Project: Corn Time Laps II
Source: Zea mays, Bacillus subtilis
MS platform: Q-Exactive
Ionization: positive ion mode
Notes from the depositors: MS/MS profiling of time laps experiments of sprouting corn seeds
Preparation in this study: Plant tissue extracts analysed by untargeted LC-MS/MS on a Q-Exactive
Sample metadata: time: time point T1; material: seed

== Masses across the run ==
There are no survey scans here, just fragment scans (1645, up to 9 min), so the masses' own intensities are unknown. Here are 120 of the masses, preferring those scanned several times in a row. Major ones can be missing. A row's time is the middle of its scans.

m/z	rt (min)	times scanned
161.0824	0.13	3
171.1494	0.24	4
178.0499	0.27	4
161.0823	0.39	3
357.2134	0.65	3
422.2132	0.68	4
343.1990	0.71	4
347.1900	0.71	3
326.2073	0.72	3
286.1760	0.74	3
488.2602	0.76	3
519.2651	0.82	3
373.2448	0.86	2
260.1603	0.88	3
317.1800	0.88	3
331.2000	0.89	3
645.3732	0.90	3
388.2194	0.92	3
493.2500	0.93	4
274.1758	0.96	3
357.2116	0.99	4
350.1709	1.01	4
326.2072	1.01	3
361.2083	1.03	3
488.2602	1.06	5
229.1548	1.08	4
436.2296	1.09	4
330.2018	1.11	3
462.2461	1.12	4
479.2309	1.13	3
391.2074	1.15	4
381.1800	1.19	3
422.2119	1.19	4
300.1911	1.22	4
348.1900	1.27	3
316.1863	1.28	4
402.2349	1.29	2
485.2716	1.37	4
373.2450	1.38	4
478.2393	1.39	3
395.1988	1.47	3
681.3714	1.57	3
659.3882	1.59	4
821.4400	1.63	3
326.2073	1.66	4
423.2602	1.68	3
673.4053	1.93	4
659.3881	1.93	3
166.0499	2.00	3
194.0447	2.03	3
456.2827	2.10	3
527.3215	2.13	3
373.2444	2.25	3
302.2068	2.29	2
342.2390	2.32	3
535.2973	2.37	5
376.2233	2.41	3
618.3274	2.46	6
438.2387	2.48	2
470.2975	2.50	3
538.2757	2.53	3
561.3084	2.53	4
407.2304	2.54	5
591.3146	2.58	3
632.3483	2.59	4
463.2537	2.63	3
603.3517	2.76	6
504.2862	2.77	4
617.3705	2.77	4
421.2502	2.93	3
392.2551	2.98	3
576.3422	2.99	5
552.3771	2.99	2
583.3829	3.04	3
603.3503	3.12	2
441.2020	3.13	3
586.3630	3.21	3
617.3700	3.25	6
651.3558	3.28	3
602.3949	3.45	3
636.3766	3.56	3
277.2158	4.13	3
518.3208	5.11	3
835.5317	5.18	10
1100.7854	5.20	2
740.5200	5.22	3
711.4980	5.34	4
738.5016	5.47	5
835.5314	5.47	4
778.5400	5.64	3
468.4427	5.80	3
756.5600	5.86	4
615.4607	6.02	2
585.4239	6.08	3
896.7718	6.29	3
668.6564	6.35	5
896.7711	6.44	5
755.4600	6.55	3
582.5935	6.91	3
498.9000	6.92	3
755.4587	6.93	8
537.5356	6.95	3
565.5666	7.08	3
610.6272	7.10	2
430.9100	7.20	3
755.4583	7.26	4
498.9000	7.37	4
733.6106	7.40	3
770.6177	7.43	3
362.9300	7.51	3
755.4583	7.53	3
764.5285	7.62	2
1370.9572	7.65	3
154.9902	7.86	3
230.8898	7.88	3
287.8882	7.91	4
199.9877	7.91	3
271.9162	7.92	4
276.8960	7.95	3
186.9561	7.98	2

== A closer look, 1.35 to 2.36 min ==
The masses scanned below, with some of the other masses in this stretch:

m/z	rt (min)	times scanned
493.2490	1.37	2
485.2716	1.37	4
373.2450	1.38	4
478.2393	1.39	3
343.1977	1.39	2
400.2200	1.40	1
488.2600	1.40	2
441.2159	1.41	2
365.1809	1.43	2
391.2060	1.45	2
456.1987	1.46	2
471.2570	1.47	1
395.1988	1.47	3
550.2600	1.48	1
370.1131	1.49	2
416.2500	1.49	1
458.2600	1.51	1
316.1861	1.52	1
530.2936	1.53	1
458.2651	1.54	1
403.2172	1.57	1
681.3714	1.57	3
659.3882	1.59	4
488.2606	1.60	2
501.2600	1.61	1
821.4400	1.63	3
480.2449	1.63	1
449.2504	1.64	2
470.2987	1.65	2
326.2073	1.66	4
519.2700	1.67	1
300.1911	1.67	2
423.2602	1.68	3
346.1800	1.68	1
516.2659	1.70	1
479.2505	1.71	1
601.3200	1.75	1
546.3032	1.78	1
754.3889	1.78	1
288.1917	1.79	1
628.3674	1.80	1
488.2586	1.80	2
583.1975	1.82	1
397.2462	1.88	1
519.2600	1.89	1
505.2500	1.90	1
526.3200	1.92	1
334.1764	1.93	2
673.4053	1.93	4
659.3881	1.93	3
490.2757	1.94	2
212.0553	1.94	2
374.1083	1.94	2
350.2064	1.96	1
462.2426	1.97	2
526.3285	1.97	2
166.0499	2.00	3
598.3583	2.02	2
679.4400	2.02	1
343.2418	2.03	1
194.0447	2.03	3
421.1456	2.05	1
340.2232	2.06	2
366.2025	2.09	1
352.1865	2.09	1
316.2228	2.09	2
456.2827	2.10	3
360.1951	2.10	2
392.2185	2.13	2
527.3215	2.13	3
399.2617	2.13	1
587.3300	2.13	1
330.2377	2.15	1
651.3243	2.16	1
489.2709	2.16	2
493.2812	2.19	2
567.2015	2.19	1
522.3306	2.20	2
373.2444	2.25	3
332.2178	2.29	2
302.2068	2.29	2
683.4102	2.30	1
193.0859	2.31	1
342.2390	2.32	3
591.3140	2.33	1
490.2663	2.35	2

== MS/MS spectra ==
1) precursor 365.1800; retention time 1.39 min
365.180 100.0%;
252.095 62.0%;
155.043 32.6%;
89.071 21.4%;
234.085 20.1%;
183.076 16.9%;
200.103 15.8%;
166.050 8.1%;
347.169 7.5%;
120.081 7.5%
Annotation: Ion C17H25N4O5+, likely [M+H]+ of C17H24N4O5; structure open.

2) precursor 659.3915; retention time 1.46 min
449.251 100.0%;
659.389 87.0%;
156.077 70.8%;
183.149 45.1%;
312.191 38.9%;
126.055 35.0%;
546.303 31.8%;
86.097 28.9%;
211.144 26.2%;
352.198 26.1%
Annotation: Ion C32H51N8O7+, likely [M+H]+ of C32H50N8O7; structure open. Estimated probability 0.85.
Chance of each structure for C32H50N8O7 [M+H]+:
- 8% CC(C)CC(N)C(=O)N1CCCC1C(=O)N1CCCC1C(=O)N1CCCC1C(=O)NC(C(=O)NC(Cc1cnc[nH]1)C(=O)O)C(C)C (in silico)
- 4% CCC(C)C(N)C(=O)N1CCCC1C(=O)N1CCCC1C(=O)N1CCCC1C(=O)NC(C(=O)NC(Cc1cnc[nH]1)C(=O)O)C(C)C (in silico)
- 88% something else
Annotated peaks:
- m/z 659.389 precursor
- m/z 546.303 C26H40N7O6+ loss of C6H11NO
- m/z 352.198 C16H26N5O4+
- m/z 312.191 C15H26N3O4+
- m/z 211.144 C11H19N2O2+
- m/z 183.149 C10H19N2O+
- m/z 156.077 C6H10N3O2+
- m/z 126.055 C6H8NO2+
- m/z 86.097 C5H12N+

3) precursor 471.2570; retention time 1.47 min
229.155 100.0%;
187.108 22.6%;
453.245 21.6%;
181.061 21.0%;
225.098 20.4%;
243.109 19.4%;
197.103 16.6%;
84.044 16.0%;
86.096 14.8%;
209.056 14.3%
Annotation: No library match. Tentative formulas, best first: C23H36N4NaO5+, score 0.11. Neutral losses: H2O to 453.245. By mass alone: 86.096 C5H12N+, 84.044 C4H6NO+. Possible markers: 84.044 (glutamate or glutamine fragment).

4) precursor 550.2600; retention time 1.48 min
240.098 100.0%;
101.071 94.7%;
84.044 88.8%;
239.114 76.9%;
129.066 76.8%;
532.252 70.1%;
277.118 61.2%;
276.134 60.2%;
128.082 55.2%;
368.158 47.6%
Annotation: Ion C24H36N7O8+, likely [M+H]+ of C24H35N7O8; structure open. Estimated probability 0.95.
Chance of each structure for C24H35N7O8 [M+H]+:
- 22% NC(=O)CCC(N)C(=O)NC(CCC(N)=O)C(=O)NC(CCC(N)=O)C(=O)NC(Cc1ccccc1)C(=O)O (in silico)
- 78% something else
Annotated peaks:
- m/z 532.252 C24H34N7O7+ loss of H2O
- m/z 368.158 C15H22N5O6+ loss of C9H14N2O2
- m/z 276.134 C14H18N3O3+
- m/z 239.114 C10H15N4O3+
- m/z 129.066 C5H9N2O2+
- m/z 128.082 C5H10N3O+
- m/z 101.071 C4H9N2O+
- m/z 84.044 C4H6NO+

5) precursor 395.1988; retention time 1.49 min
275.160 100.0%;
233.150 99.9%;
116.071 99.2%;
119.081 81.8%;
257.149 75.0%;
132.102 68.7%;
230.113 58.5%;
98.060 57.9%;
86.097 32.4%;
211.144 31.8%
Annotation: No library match. No formula scored well. By mass alone: 116.071 C5H10NO2+, 86.097 C5H12N+. Possible markers: 86.097 (leucine or isoleucine immonium).

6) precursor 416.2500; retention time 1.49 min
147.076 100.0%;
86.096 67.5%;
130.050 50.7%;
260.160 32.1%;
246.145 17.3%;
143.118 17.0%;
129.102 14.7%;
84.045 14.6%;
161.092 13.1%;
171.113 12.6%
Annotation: Ion C18H34N5O6+, likely [M+H]+ of C18H33N5O6; structure open. Estimated probability 0.99.
Annotated peaks:
- m/z 260.160 C11H22N3O4+ loss of C7H12N2O2
- m/z 246.145 C10H20N3O4+ loss of C8H14N2O2
- m/z 171.113 C8H15N2O2+
- m/z 161.092 C6H13N2O3+
- m/z 147.076 C5H11N2O3+
- m/z 143.118 C7H15N2O+
- m/z 130.050 C5H8NO3+
- m/z 129.102 C6H13N2O+
- m/z 86.096 C5H12N+
- m/z 84.045 C4H6NO+

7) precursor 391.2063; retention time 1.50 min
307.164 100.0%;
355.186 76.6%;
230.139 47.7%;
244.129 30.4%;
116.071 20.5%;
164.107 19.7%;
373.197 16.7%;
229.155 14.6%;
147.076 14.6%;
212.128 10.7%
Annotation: Ion C17H31N2O8+, likely [M+H]+ of C17H30N2O8; structure open. This scan alone may not settle the call. Estimated probability 0.89.
Chance of each structure for C17H30N2O8 [M+H]+:
- 12% CC(C)CC(NCC(=O)C(O)C(O)C(O)CO)C(=O)N1CCCC1C(=O)O (in silico)
- 88% something else
Annotated peaks:
- m/z 373.197 C17H29N2O7+ loss of H2O
- m/z 355.186 C17H27N2O6+ loss of 2 H2O
- m/z 307.164 C16H23N2O4+
- m/z 230.139 C11H20NO4+ loss of C6H11NO4
- m/z 229.155 C11H21N2O3+ loss of C6H10O5
- m/z 212.128 C11H18NO3+ loss of C6H13NO5
- m/z 164.107 C10H14NO+
- m/z 147.076 C5H11N2O3+
- m/z 116.071 C5H10NO2+

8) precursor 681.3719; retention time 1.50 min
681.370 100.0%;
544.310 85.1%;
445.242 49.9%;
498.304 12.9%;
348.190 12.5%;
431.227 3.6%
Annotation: Elutes with scan 2, and the two masses fit one molecule, C32H50N8O7, as [M+H]+ there and [M+Na]+ here. The ion is then C32H50N8NaO7+.
Chance of each structure for C32H50N8O7 [M+Na]+:
- 8% CCC(C)C(N)C(=O)N1CCCC1C(=O)N1CCCC1C(=O)N1CCCC1C(=O)NC(C(=O)NC(Cc1cnc[nH]1)C(=O)O)C(C)C (in silico)
- 6% CC(C)CC(N)C(=O)N1CCCC1C(=O)N1CCCC1C(=O)N1CCCC1C(=O)NC(C(=O)NC(Cc1cnc[nH]1)C(=O)O)C(C)C (in silico)
- 86% something else

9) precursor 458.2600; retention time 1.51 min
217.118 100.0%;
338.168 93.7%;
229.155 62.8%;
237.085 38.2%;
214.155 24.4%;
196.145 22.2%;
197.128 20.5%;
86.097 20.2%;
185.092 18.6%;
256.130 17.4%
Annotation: Ion C20H36N5O7+, likely [M+H]+ of C20H35N5O7; structure open. Estimated probability 0.97.
Annotated peaks:
- m/z 338.168 C11H24N5O7+ loss of C9H12
- m/z 256.130 C11H18N3O4+
- m/z 229.155 C11H21N2O3+
- m/z 217.118 C9H17N2O4+
- m/z 214.155 C10H20N3O2+
- m/z 197.128 C10H17N2O2+
- m/z 196.145 C10H18N3O+
- m/z 185.092 C8H13N2O3+
- m/z 86.097 C5H12N+

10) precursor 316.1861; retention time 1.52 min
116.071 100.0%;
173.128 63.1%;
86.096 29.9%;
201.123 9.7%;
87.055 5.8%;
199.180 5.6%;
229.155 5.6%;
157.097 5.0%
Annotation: Ion C14H26N3O5+, likely [M+H]+ of C14H25N3O5; structure open. Estimated probability 0.98. Likely class: Carboxylic acids and derivatives.
Chance of each structure for C14H25N3O5 [M+H]+:
- 22% Ser-Ile-Pro, CCC(C)C(NC(=O)C(N)CO)C(=O)N1CCCC1C(=O)O
- 17% Ser-Leu-Pro, CC(C)CC(NC(=O)C(N)CO)C(=O)N1CCCC1C(=O)O
- 61% something else
Annotated peaks:
- m/z 229.155 C11H21N2O3+ loss of C3H5NO2
- m/z 201.123 C9H17N2O3+ loss of C5H9NO2
- m/z 199.180 C11H23N2O+ loss of C3H3NO4
- m/z 173.128 C8H17N2O2+ loss of C6H9NO3
- m/z 157.097 C7H13N2O2+ loss of C7H13NO3
- m/z 116.071 C5H10NO2+
- m/z 87.055 C3H7N2O+
- m/z 86.096 C5H12N+

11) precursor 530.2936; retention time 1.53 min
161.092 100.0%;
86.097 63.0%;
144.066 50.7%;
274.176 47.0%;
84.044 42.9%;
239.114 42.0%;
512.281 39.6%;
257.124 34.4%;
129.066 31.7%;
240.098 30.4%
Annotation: Ion C22H40N7O8+, likely [M+H]+ of C22H39N7O8; structure open. Estimated probability 0.86.
Chance of each structure for C22H39N7O8 [M+H]+:
- 13% COC(=O)C(CCC(N)=O)NC(=O)C(CC(C)C)NC(=O)C(CCC(N)=O)NC(=O)C(N)CCC(N)=O (in silico)
- 87% something else
Annotated peaks:
- m/z 512.281 C22H38N7O7+ loss of H2O
- m/z 161.092 C6H13N2O3+
- m/z 144.066 C6H10NO3+
- m/z 129.066 C5H9N2O2+
- m/z 86.097 C5H12N+
- m/z 84.044 C4H6NO+

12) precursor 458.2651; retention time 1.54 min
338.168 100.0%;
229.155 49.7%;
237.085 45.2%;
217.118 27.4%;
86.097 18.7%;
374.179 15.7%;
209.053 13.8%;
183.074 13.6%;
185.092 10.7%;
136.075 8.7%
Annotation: Ion C20H36N5O7+, likely [M+H]+ of C20H35N5O7; structure open. Estimated probability 0.94.
Annotated peaks:
- m/z 374.179 C15H26N4O7+•
- m/z 338.168 C11H24N5O7+ loss of C9H12
- m/z 229.155 C11H21N2O3+
- m/z 217.118 C9H17N2O4+
- m/z 185.092 C8H13N2O3+
- m/z 136.075 C8H10NO+
- m/z 86.097 C5H12N+

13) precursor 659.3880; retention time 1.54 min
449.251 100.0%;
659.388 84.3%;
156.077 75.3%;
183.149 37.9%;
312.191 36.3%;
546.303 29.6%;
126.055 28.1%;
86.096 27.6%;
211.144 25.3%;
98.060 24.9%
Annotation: Ion C32H51N8O7+, likely [M+H]+ of C32H50N8O7; structure open. Estimated probability 0.85.
Chance of each structure for C32H50N8O7 [M+H]+:
- 8% CC(C)CC(N)C(=O)N1CCCC1C(=O)N1CCCC1C(=O)N1CCCC1C(=O)NC(C(=O)NC(Cc1cnc[nH]1)C(=O)O)C(C)C (in silico)
- 4% CCC(C)C(N)C(=O)N1CCCC1C(=O)N1CCCC1C(=O)N1CCCC1C(=O)NC(C(=O)NC(Cc1cnc[nH]1)C(=O)O)C(C)C (in silico)
- 88% something else
Annotated peaks:
- m/z 659.388 precursor
- m/z 546.303 C26H40N7O6+ loss of C6H11NO
- m/z 211.144 C11H19N2O2+
- m/z 183.149 C10H19N2O+
- m/z 156.077 C6H10N3O2+
- m/z 126.055 C6H8NO2+
- m/z 98.060 C5H8NO+
- m/z 86.096 C5H12N+

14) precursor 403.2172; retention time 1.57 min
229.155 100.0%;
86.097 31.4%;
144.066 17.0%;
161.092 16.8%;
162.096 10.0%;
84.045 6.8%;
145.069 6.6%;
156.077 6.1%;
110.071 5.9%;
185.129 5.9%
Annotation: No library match. No formula scored well. By mass alone: 144.066 C6H10NO3+, 86.097 C5H12N+, 84.045 C4H6NO+. Possible markers: 86.097 (leucine or isoleucine immonium).

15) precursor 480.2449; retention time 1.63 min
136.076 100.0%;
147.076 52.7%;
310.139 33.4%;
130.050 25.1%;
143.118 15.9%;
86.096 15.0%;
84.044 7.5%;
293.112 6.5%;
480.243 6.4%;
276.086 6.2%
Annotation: Ion C22H34N5O7+, likely [M+H]+ of C22H33N5O7; structure open. Estimated probability 1.00.
Annotated peaks:
- m/z 480.243 precursor
- m/z 310.139 C14H20N3O5+ loss of C8H14N2O2
- m/z 293.112 C14H17N2O5+ loss of C8H17N3O2
- m/z 276.086 C14H14NO5+
- m/z 147.076 C5H11N2O3+
- m/z 143.118 C7H15N2O+
- m/z 136.076 C8H10NO+
- m/z 130.050 C5H8NO3+
- m/z 86.096 C5H12N+
- m/z 84.044 C4H6NO+

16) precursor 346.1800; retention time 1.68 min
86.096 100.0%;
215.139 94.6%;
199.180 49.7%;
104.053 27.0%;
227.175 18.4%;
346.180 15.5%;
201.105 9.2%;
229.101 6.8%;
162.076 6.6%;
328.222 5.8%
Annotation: Ion C15H28N3O4S+, likely [M+H]+ of C15H27N3O4S; structure open. Estimated probability 0.82.
Annotated peaks:
- m/z 346.180 precursor
- m/z 229.101 C10H17N2O2S+ loss of C5H11NO2
- m/z 227.175 C12H23N2O2+ loss of C3H5NO2S
- m/z 215.139 C10H19N2O3+ loss of C5H9NOS
- m/z 201.105 C9H17N2OS+ loss of C6H11NO3
- m/z 199.180 C11H23N2O+ loss of C4H5NO3S
- m/z 162.076 C6H12NO4+ loss of C9H16N2S
- m/z 104.053 C4H10NS+
- m/z 86.096 C5H12N+

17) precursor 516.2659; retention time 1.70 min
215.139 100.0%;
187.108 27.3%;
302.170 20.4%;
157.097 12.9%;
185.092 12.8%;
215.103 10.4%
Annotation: Ion C22H38N5O9+, likely [M+H]+ of C22H37N5O9; structure open. Estimated probability 0.99.
Chance of each structure for C22H37N5O9 [M+H]+:
- 12% CC(C)C(NC(=O)C1CCCN1C(=O)C(CO)NC(=O)C(NC(=O)C(N)CC(=O)O)C(C)C)C(=O)O (in silico)
- 88% something else
Annotated peaks:
- m/z 302.170 C13H24N3O5+
- m/z 215.139 C10H19N2O3+
- m/z 215.103 C9H15N2O4+
- m/z 187.108 C8H15N2O3+
- m/z 185.092 C8H13N2O3+
- m/z 157.097 C7H13N2O2+

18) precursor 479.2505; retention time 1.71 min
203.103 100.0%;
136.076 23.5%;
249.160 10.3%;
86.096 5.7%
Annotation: The ion is C23H35N4O7+. Estimated probability 1.00.
Annotated peaks:
- m/z 249.160 C14H21N2O2+
- m/z 203.103 C8H15N2O4+
- m/z 136.076 C8H10NO+
- m/z 86.096 C5H12N+

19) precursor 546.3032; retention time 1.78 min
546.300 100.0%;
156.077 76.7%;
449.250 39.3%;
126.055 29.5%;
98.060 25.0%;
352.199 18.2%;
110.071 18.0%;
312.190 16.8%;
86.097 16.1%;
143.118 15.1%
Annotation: Ion C26H40N7O6+, likely [M+H]+ of C26H39N7O6; structure open. Estimated probability 0.98. Likely class: Polypeptides.
Chance of each structure for C26H39N7O6 [M+H]+:
- 22% CC(C)C(NC(=O)C1CCCN1C(=O)C1CCCN1C(=O)C1CCCN1)C(=O)NC(Cc1cnc[nH]1)C(=O)O (in silico)
- 78% something else
Annotated peaks:
- m/z 546.300 precursor
- m/z 449.250 C21H33N6O5+ loss of C5H7NO
- m/z 352.199 C16H26N5O4+ loss of C10H14N2O2
- m/z 156.077 C6H10N3O2+
- m/z 143.118 C7H15N2O+
- m/z 126.055 C6H8NO2+
- m/z 110.071 C5H8N3+
- m/z 98.060 C5H8NO+
- m/z 86.097 C5H12N+

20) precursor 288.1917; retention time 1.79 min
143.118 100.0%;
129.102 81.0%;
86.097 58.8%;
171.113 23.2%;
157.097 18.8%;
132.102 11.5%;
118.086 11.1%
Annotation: Ion C13H26N3O4+, likely [M+H]+ of C13H25N3O4; structure open. Estimated probability 0.98.
Chance of each structure for C13H25N3O4 [M+H]+:
- 23% Gly-Ile-Val, CCC(C)C(NC(=O)CN)C(=O)NC(C(=O)O)C(C)C
- 7% Gly-Leu-Val, CC(C)CC(NC(=O)CN)C(=O)NC(C(=O)O)C(C)C
- 70% something else
Annotated peaks:
- m/z 171.113 C8H15N2O2+ loss of C5H11NO2
- m/z 157.097 C7H13N2O2+ loss of C6H13NO2
- m/z 143.118 C7H15N2O+ loss of C6H11NO3
- m/z 132.102 C6H14NO2+ loss of C7H12N2O2
- m/z 129.102 C6H13N2O+ loss of C7H13NO3
- m/z 118.086 C5H12NO2+ loss of C8H14N2O2
- m/z 86.097 C5H12N+

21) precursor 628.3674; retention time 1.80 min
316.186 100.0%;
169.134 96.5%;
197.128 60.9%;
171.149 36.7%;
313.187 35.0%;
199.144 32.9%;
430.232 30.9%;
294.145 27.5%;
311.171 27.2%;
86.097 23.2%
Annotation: Ion C28H50N7O9+, likely [M+H]+ of C28H49N7O9; structure open. Estimated probability 0.93.
Annotated peaks:
- m/z 430.232 C18H32N5O7+ loss of C10H18N2O2
- m/z 199.144 C10H19N2O2+
- m/z 197.128 C10H17N2O2+
- m/z 171.149 C9H19N2O+
- m/z 169.134 C9H17N2O+
- m/z 86.097 C5H12N+

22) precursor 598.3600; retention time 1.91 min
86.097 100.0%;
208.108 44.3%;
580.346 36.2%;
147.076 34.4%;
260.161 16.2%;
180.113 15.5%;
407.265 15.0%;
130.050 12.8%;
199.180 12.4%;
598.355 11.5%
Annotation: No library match. No formula scored well. By mass alone: 130.050 C5H8NO3+, 86.097 C5H12N+. Possible markers: 86.097 (leucine or isoleucine immonium).

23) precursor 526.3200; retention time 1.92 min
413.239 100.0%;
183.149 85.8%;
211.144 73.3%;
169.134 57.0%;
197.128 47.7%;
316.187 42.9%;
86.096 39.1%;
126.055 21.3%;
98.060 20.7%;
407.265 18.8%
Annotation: Ion C25H44N5O7+, likely [M+H]+ of C25H43N5O7; structure open. Estimated probability 0.99.
Annotated peaks:
- m/z 413.239 C19H33N4O6+ loss of C6H11NO
- m/z 407.265 C21H35N4O4+ loss of C4H9NO3
- m/z 316.187 C14H26N3O5+
- m/z 211.144 C11H19N2O2+
- m/z 197.128 C10H17N2O2+
- m/z 183.149 C10H19N2O+
- m/z 169.134 C9H17N2O+
- m/z 126.055 C6H8NO2+
- m/z 98.060 C5H8NO+
- m/z 86.096 C5H12N+

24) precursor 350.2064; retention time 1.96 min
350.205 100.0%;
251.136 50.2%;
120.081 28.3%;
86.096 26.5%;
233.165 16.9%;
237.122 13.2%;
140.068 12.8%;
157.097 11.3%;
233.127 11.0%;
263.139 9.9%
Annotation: Ion formula probably C18H28N3O4+. This scan alone may not settle the call. Estimated probability 0.89.
Annotated peaks:
- m/z 350.205 precursor
- m/z 263.139 C14H19N2O3+ loss of C4H9NO
- m/z 233.165 C14H21N2O+ loss of C4H7NO3
- m/z 233.127 C13H17N2O2+ loss of C5H11NO2
- m/z 157.097 C7H13N2O2+ loss of C11H15NO2
- m/z 120.081 C8H10N+
- m/z 86.096 C5H12N+

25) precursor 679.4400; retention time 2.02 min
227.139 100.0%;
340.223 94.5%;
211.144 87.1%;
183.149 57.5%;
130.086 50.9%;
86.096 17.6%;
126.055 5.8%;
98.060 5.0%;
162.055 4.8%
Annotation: Ion C34H59N6O8+, likely [2M+H]+ of C17H29N3O4; structure open. Another ion of the same compound would help confirm this. Estimated probability 0.71.
Annotated peaks:
- m/z 340.223 C17H30N3O4+
- m/z 227.139 C11H19N2O3+
- m/z 211.144 C11H19N2O2+
- m/z 183.149 C10H19N2O+
- m/z 162.055 C9H8NO2+
- m/z 130.086 C6H12NO2+
- m/z 126.055 C6H8NO2+
- m/z 98.060 C5H8NO+
- m/z 86.096 C5H12N+

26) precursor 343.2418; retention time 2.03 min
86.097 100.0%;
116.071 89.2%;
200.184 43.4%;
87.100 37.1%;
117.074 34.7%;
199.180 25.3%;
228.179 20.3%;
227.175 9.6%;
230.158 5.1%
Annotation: Ion C17H32N3O4+, likely [M+H]+ of C17H31N3O4; structure open. The selected precursor is its M+1 isotope peak. Estimated probability 0.74.

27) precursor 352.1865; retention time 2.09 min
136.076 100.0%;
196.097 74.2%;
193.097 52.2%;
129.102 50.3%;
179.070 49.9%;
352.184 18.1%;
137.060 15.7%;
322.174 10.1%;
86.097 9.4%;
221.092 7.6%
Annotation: Ion C17H26N3O5+, likely [M+H]+ of C17H25N3O5; structure open. Estimated probability 1.00.
Annotated peaks:
- m/z 352.184 precursor
- m/z 221.092 C11H13N2O3+ loss of C6H13NO2
- m/z 196.097 C10H14NO3+ loss of C7H12N2O2
- m/z 193.097 C10H13N2O2+ loss of C7H13NO3
- m/z 179.070 C10H11O3+ loss of C7H15N3O2
- m/z 137.060 C8H9O2+
- m/z 136.076 C8H10NO+
- m/z 129.102 C6H13N2O+
- m/z 86.097 C5H12N+

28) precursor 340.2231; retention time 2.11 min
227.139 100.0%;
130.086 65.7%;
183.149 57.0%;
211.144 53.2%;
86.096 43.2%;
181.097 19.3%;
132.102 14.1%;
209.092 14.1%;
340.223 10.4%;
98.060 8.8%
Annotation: Appears at about the same time as scan 25, and together they fit one molecule, C17H29N3O4, as [2M+H]+ there and [M+H]+ here. So this ion is probably C17H30N3O4+.
Chance of each structure for C17H29N3O4 [M+H]+:
- 11% COC(=O)C1CCCN1C(=O)C1CCCN1C(=O)C(N)CC(C)C (in silico)
- 89% something else
Annotated peaks:
- m/z 340.223 precursor
- m/z 227.139 C11H19N2O3+ loss of C6H11NO
- m/z 211.144 C11H19N2O2+ loss of C6H11NO2
- m/z 209.092 C10H13N2O3+ loss of C7H17NO
- m/z 183.149 C10H19N2O+ loss of C7H11NO3
- m/z 181.097 C9H13N2O2+ loss of C8H17NO2
- m/z 132.102 C6H14NO2+
- m/z 130.086 C6H12NO2+
- m/z 98.060 C5H8NO+
- m/z 86.096 C5H12N+

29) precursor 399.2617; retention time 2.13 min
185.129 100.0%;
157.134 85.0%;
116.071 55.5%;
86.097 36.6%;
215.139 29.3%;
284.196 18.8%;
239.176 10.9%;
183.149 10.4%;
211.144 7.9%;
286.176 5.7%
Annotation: Ion C19H35N4O5+, likely [M+H]+ of C19H34N4O5; structure open. Estimated probability 0.97.
Chance of each structure for C19H34N4O5 [M+H]+:
- 5% CCC(C)C(N)C(=O)NC(C)C(=O)NC(C(=O)N1CCCC1C(=O)O)C(C)C
- 3% CC(C)CC(NC(=O)C(C)N)C(=O)NC(C(=O)N1CCCC1C(=O)O)C(C)C (in silico)
- 3% CCC(C)C(NC(=O)C(C)N)C(=O)NC(C(=O)N1CCCC1C(=O)O)C(C)C (in silico)
- 89% something else
Annotated peaks:
- m/z 286.176 C13H24N3O4+ loss of C6H11NO
- m/z 284.196 C14H26N3O3+ loss of C5H9NO2
- m/z 239.176 C13H23N2O2+ loss of C6H12N2O3
- m/z 215.139 C10H19N2O3+ loss of C9H16N2O2
- m/z 211.144 C11H19N2O2+ loss of C8H16N2O3
- m/z 185.129 C9H17N2O2+
- m/z 183.149 C10H19N2O+
- m/z 157.134 C8H17N2O+
- m/z 116.071 C5H10NO2+
- m/z 86.097 C5H12N+

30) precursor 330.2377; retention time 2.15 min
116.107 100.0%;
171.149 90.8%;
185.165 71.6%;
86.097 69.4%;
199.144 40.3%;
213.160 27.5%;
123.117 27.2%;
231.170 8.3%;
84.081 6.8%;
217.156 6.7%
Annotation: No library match. Tentative formulas, best first: C16H32N3O4+, score 0.30. By mass alone: 123.117 C9H15+, 86.097 C5H12N+, 84.081 C5H10N+. Possible markers: 86.097 (leucine or isoleucine immonium).

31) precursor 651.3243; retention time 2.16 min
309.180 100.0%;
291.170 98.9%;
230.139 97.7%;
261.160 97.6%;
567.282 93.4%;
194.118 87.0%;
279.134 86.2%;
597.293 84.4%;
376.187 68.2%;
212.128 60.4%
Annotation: Ion C31H47N4O11+, likely [M+H]+ of C31H46N4O11; structure open. Estimated probability 0.81.
Annotated peaks:
- m/z 597.293 C31H41N4O8+ loss of 3 H2O
- m/z 376.187 C19H26N3O5+
- m/z 309.180 C16H25N2O4+
- m/z 291.170 C16H23N2O3+
- m/z 279.134 C14H19N2O4+
- m/z 261.160 C15H21N2O2+
- m/z 230.139 C11H20NO4+
- m/z 212.128 C11H18NO3+
- m/z 194.118 C11H16NO2+

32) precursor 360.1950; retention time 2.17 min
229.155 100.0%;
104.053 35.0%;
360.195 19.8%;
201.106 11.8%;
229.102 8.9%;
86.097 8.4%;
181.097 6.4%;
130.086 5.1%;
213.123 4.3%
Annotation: [M+H]+ of C16H29N3O4S; a weak lead is Met-Pro-Ile, CCC(C)C(NC(=O)C1CCCN1C(=O)C(N)CCSC)C(=O)O or something close to it. Estimated probability 0.52.
Chance of each structure for C16H29N3O4S [M+H]+:
- 22% Met-Pro-Ile, CCC(C)C(NC(=O)C1CCCN1C(=O)C(N)CCSC)C(=O)O
- 17% Met-Pro-Leu, CSCCC(N)C(=O)N1CCCC1C(=O)NC(CC(C)C)C(=O)O
- 61% something else
Annotated peaks:
- m/z 360.195 precursor
- m/z 229.155 C11H21N2O3+ loss of C5H9NOS
- m/z 213.123 C10H17N2O3+ loss of C6H13NOS
- m/z 201.106 C9H17N2OS+ loss of C7H13NO3
- m/z 181.097 C9H13N2O2+ loss of C7H17NO2S
- m/z 130.086 C6H12NO2+
- m/z 104.053 C4H10NS+
- m/z 86.097 C5H12N+

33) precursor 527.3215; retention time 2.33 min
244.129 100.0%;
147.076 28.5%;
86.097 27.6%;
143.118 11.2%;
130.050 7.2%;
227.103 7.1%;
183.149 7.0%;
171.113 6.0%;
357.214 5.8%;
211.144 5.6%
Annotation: Ion C24H43N6O7+, likely [M+H]+ of C24H42N6O7; structure open. Estimated probability 0.89.
Annotated peaks:
- m/z 357.214 C16H29N4O5+ loss of C8H14N2O2
- m/z 244.129 C10H18N3O4+
- m/z 211.144 C11H19N2O2+
- m/z 183.149 C10H19N2O+
- m/z 171.113 C8H15N2O2+
- m/z 147.076 C5H11N2O3+
- m/z 143.118 C7H15N2O+
- m/z 130.050 C5H8NO3+
- m/z 86.097 C5H12N+

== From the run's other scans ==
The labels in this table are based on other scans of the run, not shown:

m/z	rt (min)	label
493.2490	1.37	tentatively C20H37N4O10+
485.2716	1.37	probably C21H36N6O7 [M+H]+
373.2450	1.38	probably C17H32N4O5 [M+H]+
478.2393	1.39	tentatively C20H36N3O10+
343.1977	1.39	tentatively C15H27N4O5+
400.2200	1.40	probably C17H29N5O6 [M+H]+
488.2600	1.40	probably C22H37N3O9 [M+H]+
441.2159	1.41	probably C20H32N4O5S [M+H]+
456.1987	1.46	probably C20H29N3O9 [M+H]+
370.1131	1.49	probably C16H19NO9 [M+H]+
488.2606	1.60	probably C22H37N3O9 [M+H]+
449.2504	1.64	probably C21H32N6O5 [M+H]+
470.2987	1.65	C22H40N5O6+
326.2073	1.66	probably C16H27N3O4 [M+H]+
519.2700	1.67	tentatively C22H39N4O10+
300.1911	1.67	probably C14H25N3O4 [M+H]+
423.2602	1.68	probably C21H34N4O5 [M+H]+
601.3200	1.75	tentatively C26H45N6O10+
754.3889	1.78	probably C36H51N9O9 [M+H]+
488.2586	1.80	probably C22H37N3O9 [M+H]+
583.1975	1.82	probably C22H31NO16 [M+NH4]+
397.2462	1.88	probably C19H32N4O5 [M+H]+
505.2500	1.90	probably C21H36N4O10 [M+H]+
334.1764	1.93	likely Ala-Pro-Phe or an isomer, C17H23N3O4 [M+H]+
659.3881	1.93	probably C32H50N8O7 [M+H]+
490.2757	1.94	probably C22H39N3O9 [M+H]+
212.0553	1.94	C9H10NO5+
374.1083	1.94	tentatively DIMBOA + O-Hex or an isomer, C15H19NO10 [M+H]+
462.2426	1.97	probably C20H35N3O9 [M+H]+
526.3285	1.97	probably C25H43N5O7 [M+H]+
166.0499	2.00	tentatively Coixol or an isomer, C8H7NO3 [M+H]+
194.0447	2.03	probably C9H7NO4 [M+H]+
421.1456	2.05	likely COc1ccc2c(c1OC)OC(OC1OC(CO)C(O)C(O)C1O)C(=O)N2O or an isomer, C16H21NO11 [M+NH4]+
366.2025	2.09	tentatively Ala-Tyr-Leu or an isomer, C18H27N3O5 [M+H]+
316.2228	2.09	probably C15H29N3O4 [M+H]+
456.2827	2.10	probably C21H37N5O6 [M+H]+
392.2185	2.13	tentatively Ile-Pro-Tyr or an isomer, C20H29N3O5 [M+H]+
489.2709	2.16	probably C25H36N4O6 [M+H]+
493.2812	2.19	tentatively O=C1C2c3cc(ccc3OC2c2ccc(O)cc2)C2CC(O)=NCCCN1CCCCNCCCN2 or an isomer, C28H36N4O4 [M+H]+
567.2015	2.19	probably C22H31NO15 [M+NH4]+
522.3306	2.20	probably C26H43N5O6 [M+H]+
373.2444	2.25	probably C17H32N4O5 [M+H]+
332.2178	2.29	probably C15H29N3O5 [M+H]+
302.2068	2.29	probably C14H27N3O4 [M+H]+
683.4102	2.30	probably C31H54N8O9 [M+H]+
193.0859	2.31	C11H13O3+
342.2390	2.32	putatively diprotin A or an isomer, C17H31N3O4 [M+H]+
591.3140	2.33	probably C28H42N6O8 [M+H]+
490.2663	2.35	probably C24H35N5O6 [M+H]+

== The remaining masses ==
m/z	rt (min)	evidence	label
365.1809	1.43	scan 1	probably C17H24N4O5 [M+H]+
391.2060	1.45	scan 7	probably C17H30N2O8 [M+H]+
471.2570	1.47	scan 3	not assigned
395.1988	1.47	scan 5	not assigned
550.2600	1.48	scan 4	probably C24H35N7O8 [M+H]+
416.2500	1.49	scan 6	probably C18H33N5O6 [M+H]+
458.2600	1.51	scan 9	probably C20H35N5O7 [M+H]+
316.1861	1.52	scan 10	probably C14H25N3O5 [M+H]+
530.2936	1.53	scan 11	probably C22H39N7O8 [M+H]+
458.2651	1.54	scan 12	probably C20H35N5O7 [M+H]+
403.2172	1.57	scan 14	not assigned
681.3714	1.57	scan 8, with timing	probably [M+Na]+ of the molecule that gives 659.3882 (C32H50N8O7)
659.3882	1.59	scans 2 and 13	probably C32H50N8O7 [M+H]+
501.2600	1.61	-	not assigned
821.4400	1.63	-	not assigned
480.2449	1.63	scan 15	probably C22H33N5O7 [M+H]+
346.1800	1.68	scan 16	probably C15H27N3O4S [M+H]+
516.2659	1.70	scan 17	probably C22H37N5O9 [M+H]+
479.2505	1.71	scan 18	C23H35N4O7+
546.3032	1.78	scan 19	probably C26H39N7O6 [M+H]+
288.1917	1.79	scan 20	probably C13H25N3O4 [M+H]+
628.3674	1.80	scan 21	probably C28H49N7O9 [M+H]+
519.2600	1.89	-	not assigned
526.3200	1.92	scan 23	probably C25H43N5O7 [M+H]+
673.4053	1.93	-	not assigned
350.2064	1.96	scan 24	tentatively C18H28N3O4+
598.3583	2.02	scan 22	not assigned
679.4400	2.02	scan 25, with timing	probably [2M+H]+ of the molecule that gives 340.2232 (C17H29N3O4)
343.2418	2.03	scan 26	perhaps an isotope peak of C17H32N3O4+
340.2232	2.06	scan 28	probably C17H29N3O4 [M+H]+
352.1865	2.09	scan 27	probably C17H25N3O5 [M+H]+
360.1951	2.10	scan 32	tentatively Met-Pro-Ile or an isomer, C16H29N3O4S [M+H]+
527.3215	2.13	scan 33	probably C24H42N6O7 [M+H]+
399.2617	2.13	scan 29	probably C19H34N4O5 [M+H]+
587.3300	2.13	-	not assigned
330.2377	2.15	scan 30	not assigned
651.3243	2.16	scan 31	probably C31H46N4O11 [M+H]+

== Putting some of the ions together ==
- At 1.59 min, 2 masses probably come from one molecule, C32H50N8O7: 659.3882 [M+H]+ and 681.3714 [M+Na]+.
- At 2.06 min, 2 masses probably come from one molecule, C17H29N3O4: 340.2232 [M+H]+ and 679.4400 [2M+H]+.